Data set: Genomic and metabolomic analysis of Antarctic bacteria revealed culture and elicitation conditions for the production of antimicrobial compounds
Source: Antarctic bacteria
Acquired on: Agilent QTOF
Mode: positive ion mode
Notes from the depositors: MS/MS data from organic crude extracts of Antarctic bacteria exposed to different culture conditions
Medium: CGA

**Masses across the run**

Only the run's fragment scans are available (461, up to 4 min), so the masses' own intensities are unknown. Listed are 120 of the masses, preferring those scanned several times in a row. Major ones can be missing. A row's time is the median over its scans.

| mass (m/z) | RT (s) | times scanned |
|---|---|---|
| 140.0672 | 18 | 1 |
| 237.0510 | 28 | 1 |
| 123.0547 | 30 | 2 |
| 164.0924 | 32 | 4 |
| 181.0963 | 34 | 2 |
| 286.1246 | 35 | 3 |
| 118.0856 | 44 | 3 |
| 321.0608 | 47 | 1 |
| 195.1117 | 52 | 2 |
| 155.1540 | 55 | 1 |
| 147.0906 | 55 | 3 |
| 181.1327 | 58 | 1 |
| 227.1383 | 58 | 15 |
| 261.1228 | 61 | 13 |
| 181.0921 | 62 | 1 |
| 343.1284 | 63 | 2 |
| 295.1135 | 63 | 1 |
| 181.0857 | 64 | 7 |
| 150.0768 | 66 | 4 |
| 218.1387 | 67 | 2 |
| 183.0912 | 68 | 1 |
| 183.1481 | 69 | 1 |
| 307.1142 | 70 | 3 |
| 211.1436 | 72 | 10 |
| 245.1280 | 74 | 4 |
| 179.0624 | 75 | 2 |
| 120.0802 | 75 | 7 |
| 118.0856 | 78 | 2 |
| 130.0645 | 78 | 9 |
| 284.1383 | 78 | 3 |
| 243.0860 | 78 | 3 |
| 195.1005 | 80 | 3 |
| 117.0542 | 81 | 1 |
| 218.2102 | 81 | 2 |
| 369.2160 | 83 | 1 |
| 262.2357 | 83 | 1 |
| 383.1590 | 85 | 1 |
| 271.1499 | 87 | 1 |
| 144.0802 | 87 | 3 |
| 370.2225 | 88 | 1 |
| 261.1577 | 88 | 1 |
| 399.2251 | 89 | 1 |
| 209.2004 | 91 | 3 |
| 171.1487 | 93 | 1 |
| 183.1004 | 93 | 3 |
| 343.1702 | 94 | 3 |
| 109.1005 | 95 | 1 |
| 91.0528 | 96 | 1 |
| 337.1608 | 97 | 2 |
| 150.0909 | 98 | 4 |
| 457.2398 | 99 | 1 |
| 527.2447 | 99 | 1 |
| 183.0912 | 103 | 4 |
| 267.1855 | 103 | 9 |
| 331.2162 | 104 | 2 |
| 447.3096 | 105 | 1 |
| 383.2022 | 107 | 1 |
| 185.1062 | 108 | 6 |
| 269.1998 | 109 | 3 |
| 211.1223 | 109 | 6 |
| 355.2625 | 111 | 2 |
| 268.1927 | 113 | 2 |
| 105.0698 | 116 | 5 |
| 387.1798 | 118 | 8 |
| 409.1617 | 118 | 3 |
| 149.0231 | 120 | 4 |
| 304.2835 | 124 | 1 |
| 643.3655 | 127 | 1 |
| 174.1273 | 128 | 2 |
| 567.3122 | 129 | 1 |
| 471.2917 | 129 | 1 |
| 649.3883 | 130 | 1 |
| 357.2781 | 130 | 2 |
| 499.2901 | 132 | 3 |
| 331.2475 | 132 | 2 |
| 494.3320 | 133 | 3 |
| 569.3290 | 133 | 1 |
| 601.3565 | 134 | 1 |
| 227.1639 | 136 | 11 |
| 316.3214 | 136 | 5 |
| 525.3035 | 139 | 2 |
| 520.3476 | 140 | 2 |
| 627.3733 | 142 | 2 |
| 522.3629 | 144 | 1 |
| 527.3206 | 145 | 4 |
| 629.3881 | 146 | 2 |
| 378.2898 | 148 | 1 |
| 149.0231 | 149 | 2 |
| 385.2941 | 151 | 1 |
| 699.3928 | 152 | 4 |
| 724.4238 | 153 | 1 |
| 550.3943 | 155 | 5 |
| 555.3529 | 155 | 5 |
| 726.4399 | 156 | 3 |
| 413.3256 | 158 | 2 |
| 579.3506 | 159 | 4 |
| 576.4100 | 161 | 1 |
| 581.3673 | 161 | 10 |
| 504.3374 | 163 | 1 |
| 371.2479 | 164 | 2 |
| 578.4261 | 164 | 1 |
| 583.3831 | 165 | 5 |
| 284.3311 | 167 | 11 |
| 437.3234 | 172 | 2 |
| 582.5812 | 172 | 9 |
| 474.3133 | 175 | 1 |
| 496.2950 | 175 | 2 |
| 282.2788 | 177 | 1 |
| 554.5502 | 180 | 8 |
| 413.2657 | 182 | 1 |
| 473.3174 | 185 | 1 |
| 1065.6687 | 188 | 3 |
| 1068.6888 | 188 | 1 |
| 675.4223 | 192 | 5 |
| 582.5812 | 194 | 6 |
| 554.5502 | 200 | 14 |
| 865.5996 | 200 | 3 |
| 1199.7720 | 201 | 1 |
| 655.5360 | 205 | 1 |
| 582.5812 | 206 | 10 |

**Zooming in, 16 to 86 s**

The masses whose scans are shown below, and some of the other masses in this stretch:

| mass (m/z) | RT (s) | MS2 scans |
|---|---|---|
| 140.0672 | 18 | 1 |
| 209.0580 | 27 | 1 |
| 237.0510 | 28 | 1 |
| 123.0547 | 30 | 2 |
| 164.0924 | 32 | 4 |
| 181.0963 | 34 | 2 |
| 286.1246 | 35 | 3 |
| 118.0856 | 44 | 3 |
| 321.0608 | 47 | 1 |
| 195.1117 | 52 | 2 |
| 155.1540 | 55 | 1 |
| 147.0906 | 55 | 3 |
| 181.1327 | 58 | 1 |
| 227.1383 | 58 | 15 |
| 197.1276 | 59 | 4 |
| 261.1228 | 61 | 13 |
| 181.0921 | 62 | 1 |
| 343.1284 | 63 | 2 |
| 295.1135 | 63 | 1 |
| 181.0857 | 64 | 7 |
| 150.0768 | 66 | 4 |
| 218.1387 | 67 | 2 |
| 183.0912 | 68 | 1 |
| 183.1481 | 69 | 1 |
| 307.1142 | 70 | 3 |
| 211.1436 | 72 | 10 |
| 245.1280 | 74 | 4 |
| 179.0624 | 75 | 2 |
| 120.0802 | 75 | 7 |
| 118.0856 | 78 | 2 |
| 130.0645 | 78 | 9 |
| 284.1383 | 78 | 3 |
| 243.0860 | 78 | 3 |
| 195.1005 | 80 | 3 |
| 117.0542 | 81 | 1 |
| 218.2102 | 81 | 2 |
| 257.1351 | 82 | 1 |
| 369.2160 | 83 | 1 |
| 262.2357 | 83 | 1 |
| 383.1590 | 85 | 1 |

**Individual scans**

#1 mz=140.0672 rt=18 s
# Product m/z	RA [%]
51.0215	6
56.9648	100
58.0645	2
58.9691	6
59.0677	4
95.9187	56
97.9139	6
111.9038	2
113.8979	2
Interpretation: Composition C5H11NNaO2+; not identified further. Another ion of the same compound would help confirm this. Much of the strong signal is not assigned to this ion.

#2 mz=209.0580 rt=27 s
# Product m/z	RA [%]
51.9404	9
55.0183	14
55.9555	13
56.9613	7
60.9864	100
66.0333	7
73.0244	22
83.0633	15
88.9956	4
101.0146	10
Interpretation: Tentative formulas, best first: C6H13N2O4S+, score 0.13. Small ions: 55.0183 C3H3O+.

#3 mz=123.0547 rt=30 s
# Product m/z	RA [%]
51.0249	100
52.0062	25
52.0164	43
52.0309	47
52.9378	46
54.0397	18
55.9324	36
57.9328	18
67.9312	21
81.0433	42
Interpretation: Ion formula probably C6H7N2O+. Much of the strong signal is not assigned to this ion.

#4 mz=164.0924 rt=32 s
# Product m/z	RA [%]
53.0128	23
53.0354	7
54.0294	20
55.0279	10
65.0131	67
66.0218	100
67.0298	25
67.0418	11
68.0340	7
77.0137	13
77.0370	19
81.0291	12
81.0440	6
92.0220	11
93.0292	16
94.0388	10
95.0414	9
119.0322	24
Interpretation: [M+H]+ of C7H9N5; best candidate, uncertain: 6-dimethylaminopurine, CN(C)c1ncnc2nc[nH]c12. (p = 0.55).
Candidates for C7H9N5 [M+H]+, with the chance of each: 6-dimethylaminopurine, CN(C)c1ncnc2nc[nH]c12, p=0.55; something else, p=0.45
Fragment ions: 53.0128: C2HN2+ loss of C5H9N3; 55.0279: C2H3N2+ loss of C5H7N3; 65.0131: C3HN2+ loss of C4H9N3; 67.0298: C3H3N2+ loss of C4H7N3; 77.0137: C4HN2+ loss of C3H9N3; 81.0440: C4H5N2+ loss of C3H5N3; 94.0388: C4H4N3+ loss of C3H6N2

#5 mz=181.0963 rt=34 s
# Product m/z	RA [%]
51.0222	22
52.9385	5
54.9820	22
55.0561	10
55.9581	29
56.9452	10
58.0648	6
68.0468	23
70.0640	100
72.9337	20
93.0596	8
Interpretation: Ion formula probably C9H13N2O2+. (p = 0.73).
Fragment ions: 51.0222: C4H3+ loss of C5H10N2O2; 58.0648: C3H8N+ loss of C6H5NO2; 70.0640: C4H8N+ loss of C5H5NO2

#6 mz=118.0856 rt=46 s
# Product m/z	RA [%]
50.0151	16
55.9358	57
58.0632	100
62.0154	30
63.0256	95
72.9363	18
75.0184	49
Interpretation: Composition C5H12NO2+; not identified further. This scan alone may not settle the call. Much of the strong signal is not assigned to this ion.

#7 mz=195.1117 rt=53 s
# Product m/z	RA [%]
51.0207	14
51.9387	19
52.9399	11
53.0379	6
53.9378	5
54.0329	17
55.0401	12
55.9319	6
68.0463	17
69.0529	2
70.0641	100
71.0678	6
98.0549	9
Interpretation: [M+H]+ of C10H14N2O2; a weak lead is O=C1C2CCCN2C(=O)C2CCCN12 or something close to it. This scan alone may not settle the call. (p = 0.69).
Fragment ions: 53.0379: C4H5+ loss of C6H10N2O2; 54.0329: C3H4N+ loss of C7H11NO2; 70.0641: C4H8N+ loss of C6H7NO2

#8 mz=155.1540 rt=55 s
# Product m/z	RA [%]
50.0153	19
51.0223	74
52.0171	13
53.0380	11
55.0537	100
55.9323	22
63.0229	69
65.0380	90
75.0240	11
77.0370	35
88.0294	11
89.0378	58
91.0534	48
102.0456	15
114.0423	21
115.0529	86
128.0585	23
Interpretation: Ion formula probably C9H19N2+. (p = 0.51).
Fragment ions: 51.0223: C4H3+; 52.0171: C3H2N+; 53.0380: C4H5+ loss of C5H14N2; 55.0537: C4H7+ loss of C5H12N2; 63.0229: C5H3+; 65.0380: C5H5+; 77.0370: C6H5+

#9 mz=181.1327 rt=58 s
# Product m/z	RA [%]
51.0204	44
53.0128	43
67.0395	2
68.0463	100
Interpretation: Ion formula probably C10H17N2O+. Much of the strong signal is not assigned to this ion.

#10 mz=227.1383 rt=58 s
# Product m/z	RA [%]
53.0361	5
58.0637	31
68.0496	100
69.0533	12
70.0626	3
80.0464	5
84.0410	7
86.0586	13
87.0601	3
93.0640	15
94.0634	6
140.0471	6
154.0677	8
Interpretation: [M+H]+ of C11H18N2O3; a weak lead is cyclo(L-Leu-L-4-Hyp), CC(C)CC1NC(=O)C2CC(O)CN2C1=O or something close to it. (p = 0.61).
Candidates for C11H18N2O3 [M+H]+, with the chance of each: cyclo(L-Leu-L-4-Hyp), CC(C)CC1NC(=O)C2CC(O)CN2C1=O, p=0.22; CC(C)CC1NC(=O)C2C(O)CCN2C1=O, p=0.06; CCC(C)C1NC(=O)C2CC(O)CN2C1=O, p=0.04; CCC(C)C1NC(=O)C2C(O)CCN2C1=O, p=0.04; something else, p=0.64
Fragment ions: 58.0637: C3H8N+ loss of C8H11NO3; 68.0496: C4H6N+ loss of C7H13NO3; 86.0586: C4H8NO+ loss of C7H11NO2; 93.0640: C2H9N2O2+ loss of C9H10O; 94.0634: C6H8N+ loss of C5H11NO3

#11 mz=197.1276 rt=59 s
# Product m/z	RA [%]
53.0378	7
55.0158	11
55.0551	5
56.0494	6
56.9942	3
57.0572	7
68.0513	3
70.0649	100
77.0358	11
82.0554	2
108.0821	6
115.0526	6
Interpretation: Composition C10H17N2O2+; not identified further. (p = 0.99).
Fragment ions: 53.0378: C4H5+ loss of C6H12N2O2; 55.0551: C4H7+ loss of C6H10N2O2; 56.0494: C3H6N+ loss of C7H11NO2; 70.0649: C4H8N+ loss of C6H9NO2; 115.0526: C9H7+

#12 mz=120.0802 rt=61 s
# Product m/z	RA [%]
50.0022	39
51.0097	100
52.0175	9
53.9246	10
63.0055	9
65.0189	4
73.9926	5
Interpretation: Composition C8H10N+; not identified further. (p = 0.99).
Fragment ions: 50.0022: C3N+ loss of C5H10; 52.0175: C3H2N+ loss of C5H8

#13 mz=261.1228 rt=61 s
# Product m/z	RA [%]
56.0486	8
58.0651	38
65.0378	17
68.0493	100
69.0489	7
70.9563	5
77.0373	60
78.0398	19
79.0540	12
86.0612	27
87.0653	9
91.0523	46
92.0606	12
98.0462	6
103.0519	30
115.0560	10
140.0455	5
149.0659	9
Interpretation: Likely formula C14H16N2O3 ([M+H]+, ion C14H17N2O3+). (p = 0.96).
Candidates for C14H16N2O3 [M+H]+, with the chance of each: cyclo(Phe-4-Hyp), O=C1C(Cc2ccccc2)N=C(O)C2CC(O)CN12, p=0.33; cyclo(-L-Phe-D-6-Hyp), O=C1C(Cc2ccccc2)N=C(O)C2(O)CCCN12, p=0.07; CC12CCC(=O)N1C(Cc1ccccc1)C(=O)N2O, p=0.06; O=C1NC(Cc2ccccc2)C(=O)N2CCC(O)C12, p=0.05; something else, p=0.49
Fragment ions: 56.0486: C3H6N+; 58.0651: C3H8N+; 65.0378: C5H5+ loss of C9H12N2O3; 68.0493: C4H6N+ loss of C10H11NO3; 77.0373: C6H5+ loss of C8H12N2O3; 79.0540: C6H7+ loss of C8H10N2O3; 86.0612: C4H8NO+ loss of C10H9NO2; 91.0523: C7H7+ loss of C7H10N2O3

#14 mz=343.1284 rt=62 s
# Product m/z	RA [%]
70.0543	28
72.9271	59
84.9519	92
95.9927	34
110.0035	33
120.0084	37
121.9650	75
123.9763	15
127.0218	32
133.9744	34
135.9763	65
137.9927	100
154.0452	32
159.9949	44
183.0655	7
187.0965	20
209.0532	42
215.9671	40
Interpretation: Ion formula probably C16H20N2NaO5+. Another ion of the same compound would help confirm this. Much of the strong signal is not assigned to this ion.

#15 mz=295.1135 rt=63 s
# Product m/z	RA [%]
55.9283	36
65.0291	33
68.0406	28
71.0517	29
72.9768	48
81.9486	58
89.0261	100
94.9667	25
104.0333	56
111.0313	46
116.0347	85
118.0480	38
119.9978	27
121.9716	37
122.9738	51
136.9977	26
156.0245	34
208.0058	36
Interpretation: Small ions: 118.0480 C4H8NO3+, 104.0333 C3H6NO3+.

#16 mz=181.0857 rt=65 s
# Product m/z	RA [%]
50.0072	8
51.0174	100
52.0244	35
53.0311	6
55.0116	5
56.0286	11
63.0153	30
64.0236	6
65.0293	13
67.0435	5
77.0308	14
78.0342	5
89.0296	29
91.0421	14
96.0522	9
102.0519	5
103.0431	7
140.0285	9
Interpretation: Ion formula probably C10H13O3+. Much of the strong signal is not assigned to this ion.

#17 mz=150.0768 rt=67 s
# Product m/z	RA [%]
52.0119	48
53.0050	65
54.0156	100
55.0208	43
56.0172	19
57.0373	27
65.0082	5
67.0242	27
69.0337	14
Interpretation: Ion formula probably C6H8N5+. This scan alone may not settle the call. Much of the strong signal is not assigned to this ion.

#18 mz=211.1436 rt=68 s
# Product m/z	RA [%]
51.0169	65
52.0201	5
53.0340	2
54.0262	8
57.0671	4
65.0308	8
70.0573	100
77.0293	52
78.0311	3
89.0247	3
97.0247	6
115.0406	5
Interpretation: Ion formula probably C11H19N2O2+. This scan alone may not settle the call. Much of the strong signal is not assigned to this ion.

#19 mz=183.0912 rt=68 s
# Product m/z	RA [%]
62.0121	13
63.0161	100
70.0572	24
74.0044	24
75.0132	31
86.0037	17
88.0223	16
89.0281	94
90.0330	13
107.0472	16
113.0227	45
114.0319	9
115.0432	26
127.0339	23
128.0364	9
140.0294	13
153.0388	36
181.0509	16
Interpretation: Ion formula probably C12H11N2+. This scan alone may not settle the call. Much of the strong signal is not assigned to this ion.

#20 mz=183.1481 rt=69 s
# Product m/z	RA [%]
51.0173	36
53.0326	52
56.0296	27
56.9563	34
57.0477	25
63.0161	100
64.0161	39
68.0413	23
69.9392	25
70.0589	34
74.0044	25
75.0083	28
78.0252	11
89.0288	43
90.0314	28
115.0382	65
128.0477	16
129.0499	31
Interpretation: Ion formula probably C10H19N2O+. This scan alone may not settle the call. Much of the strong signal is not assigned to this ion.

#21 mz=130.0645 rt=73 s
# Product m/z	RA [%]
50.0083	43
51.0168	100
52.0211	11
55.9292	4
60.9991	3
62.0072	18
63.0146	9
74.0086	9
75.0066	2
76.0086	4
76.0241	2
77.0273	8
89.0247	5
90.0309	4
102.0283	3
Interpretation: Ion formula probably C9H8N+. Much of the strong signal is not assigned to this ion.

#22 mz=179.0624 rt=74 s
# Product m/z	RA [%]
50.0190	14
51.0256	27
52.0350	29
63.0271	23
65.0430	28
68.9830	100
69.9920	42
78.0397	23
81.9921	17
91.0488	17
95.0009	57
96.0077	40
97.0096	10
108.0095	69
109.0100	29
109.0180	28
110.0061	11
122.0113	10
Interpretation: Ion formula probably C9H11N2S+. This scan alone may not settle the call. Much of the strong signal is not assigned to this ion.

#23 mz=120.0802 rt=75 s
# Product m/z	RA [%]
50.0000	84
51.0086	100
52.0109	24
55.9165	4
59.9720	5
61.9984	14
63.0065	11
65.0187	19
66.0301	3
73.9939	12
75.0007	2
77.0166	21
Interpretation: Composition C8H10N+; not identified further. This scan alone may not settle the call. Much of the strong signal is not assigned to this ion.

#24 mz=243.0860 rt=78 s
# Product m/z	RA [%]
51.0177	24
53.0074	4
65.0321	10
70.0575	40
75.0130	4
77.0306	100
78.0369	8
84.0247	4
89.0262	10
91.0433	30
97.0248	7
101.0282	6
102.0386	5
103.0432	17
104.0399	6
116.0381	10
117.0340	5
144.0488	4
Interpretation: Composition C12H11N4O2+; not identified further. This scan alone may not settle the call. Much of the strong signal is not assigned to this ion.

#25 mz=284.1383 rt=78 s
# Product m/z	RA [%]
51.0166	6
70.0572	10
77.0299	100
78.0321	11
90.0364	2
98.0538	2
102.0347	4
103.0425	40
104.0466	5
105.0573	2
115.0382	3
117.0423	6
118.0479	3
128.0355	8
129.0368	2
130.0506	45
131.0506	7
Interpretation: Composition C16H18N3O2+; not identified further. This scan alone may not settle the call. Much of the strong signal is not assigned to this ion.

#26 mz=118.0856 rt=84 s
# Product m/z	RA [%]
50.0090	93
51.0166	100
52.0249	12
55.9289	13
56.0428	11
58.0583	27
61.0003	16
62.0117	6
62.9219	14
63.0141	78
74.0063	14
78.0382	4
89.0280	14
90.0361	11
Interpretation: Composition C5H12NO2+; not identified further. This scan alone may not settle the call. Much of the strong signal is not assigned to this ion.

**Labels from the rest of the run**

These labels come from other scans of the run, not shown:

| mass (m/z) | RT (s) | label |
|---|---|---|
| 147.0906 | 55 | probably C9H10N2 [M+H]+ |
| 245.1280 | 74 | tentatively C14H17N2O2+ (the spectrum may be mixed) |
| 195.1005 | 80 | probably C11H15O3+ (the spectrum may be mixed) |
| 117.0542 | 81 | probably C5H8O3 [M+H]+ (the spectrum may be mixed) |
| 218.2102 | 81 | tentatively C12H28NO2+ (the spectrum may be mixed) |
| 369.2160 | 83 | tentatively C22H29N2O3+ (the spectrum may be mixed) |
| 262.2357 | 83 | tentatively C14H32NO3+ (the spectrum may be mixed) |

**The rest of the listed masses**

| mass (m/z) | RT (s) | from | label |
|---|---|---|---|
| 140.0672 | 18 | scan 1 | probably C5H11NNaO2+ (the spectrum may be mixed) |
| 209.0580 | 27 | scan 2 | unknown |
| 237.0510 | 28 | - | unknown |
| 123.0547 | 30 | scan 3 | tentatively C6H7N2O+ (the spectrum may be mixed) |
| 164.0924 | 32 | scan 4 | tentatively 6-dimethylaminopurine, C7H9N5 [M+H]+ |
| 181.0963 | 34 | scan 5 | tentatively C9H13N2O2+ |
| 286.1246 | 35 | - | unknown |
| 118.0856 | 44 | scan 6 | probably C5H12NO2+ (the spectrum may be mixed) |
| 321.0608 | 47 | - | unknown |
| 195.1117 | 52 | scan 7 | tentatively O=C1C2CCCN2C(=O)C2CCCN12 or an isomer, C10H14N2O2 [M+H]+ |
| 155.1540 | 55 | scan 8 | tentatively C9H19N2+ |
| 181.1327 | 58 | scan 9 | tentatively C10H17N2O+ (the spectrum may be mixed) |
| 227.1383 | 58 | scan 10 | tentatively cyclo(L-Leu-L-4-Hyp) or an isomer, C11H18N2O3 [M+H]+ |
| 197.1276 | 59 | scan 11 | C10H17N2O2+ |
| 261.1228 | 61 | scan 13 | probably C14H16N2O3 [M+H]+ |
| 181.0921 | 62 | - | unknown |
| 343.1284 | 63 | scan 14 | tentatively C16H20N2NaO5+ (the spectrum may be mixed) |
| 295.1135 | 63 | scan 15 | unknown |
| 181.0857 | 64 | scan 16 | tentatively C10H13O3+ (the spectrum may be mixed) |
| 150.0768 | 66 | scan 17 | tentatively C6H8N5+ (the spectrum may be mixed) |
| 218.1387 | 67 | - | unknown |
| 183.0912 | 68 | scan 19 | tentatively C12H11N2+ (the spectrum may be mixed) |
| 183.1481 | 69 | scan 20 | tentatively C10H19N2O+ (the spectrum may be mixed) |
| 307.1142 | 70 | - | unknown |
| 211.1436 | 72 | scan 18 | tentatively C11H19N2O2+ (the spectrum may be mixed) |
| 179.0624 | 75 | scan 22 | tentatively C9H11N2S+ (the spectrum may be mixed) |
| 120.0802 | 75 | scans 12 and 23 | C8H10N+ |
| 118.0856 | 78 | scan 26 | probably C5H12NO2+ (the spectrum may be mixed) |
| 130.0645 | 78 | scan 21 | tentatively C9H8N+ (the spectrum may be mixed) |
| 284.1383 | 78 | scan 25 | probably C16H18N3O2+ (the spectrum may be mixed) |
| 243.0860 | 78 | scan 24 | probably C12H11N4O2+ (the spectrum may be mixed) |
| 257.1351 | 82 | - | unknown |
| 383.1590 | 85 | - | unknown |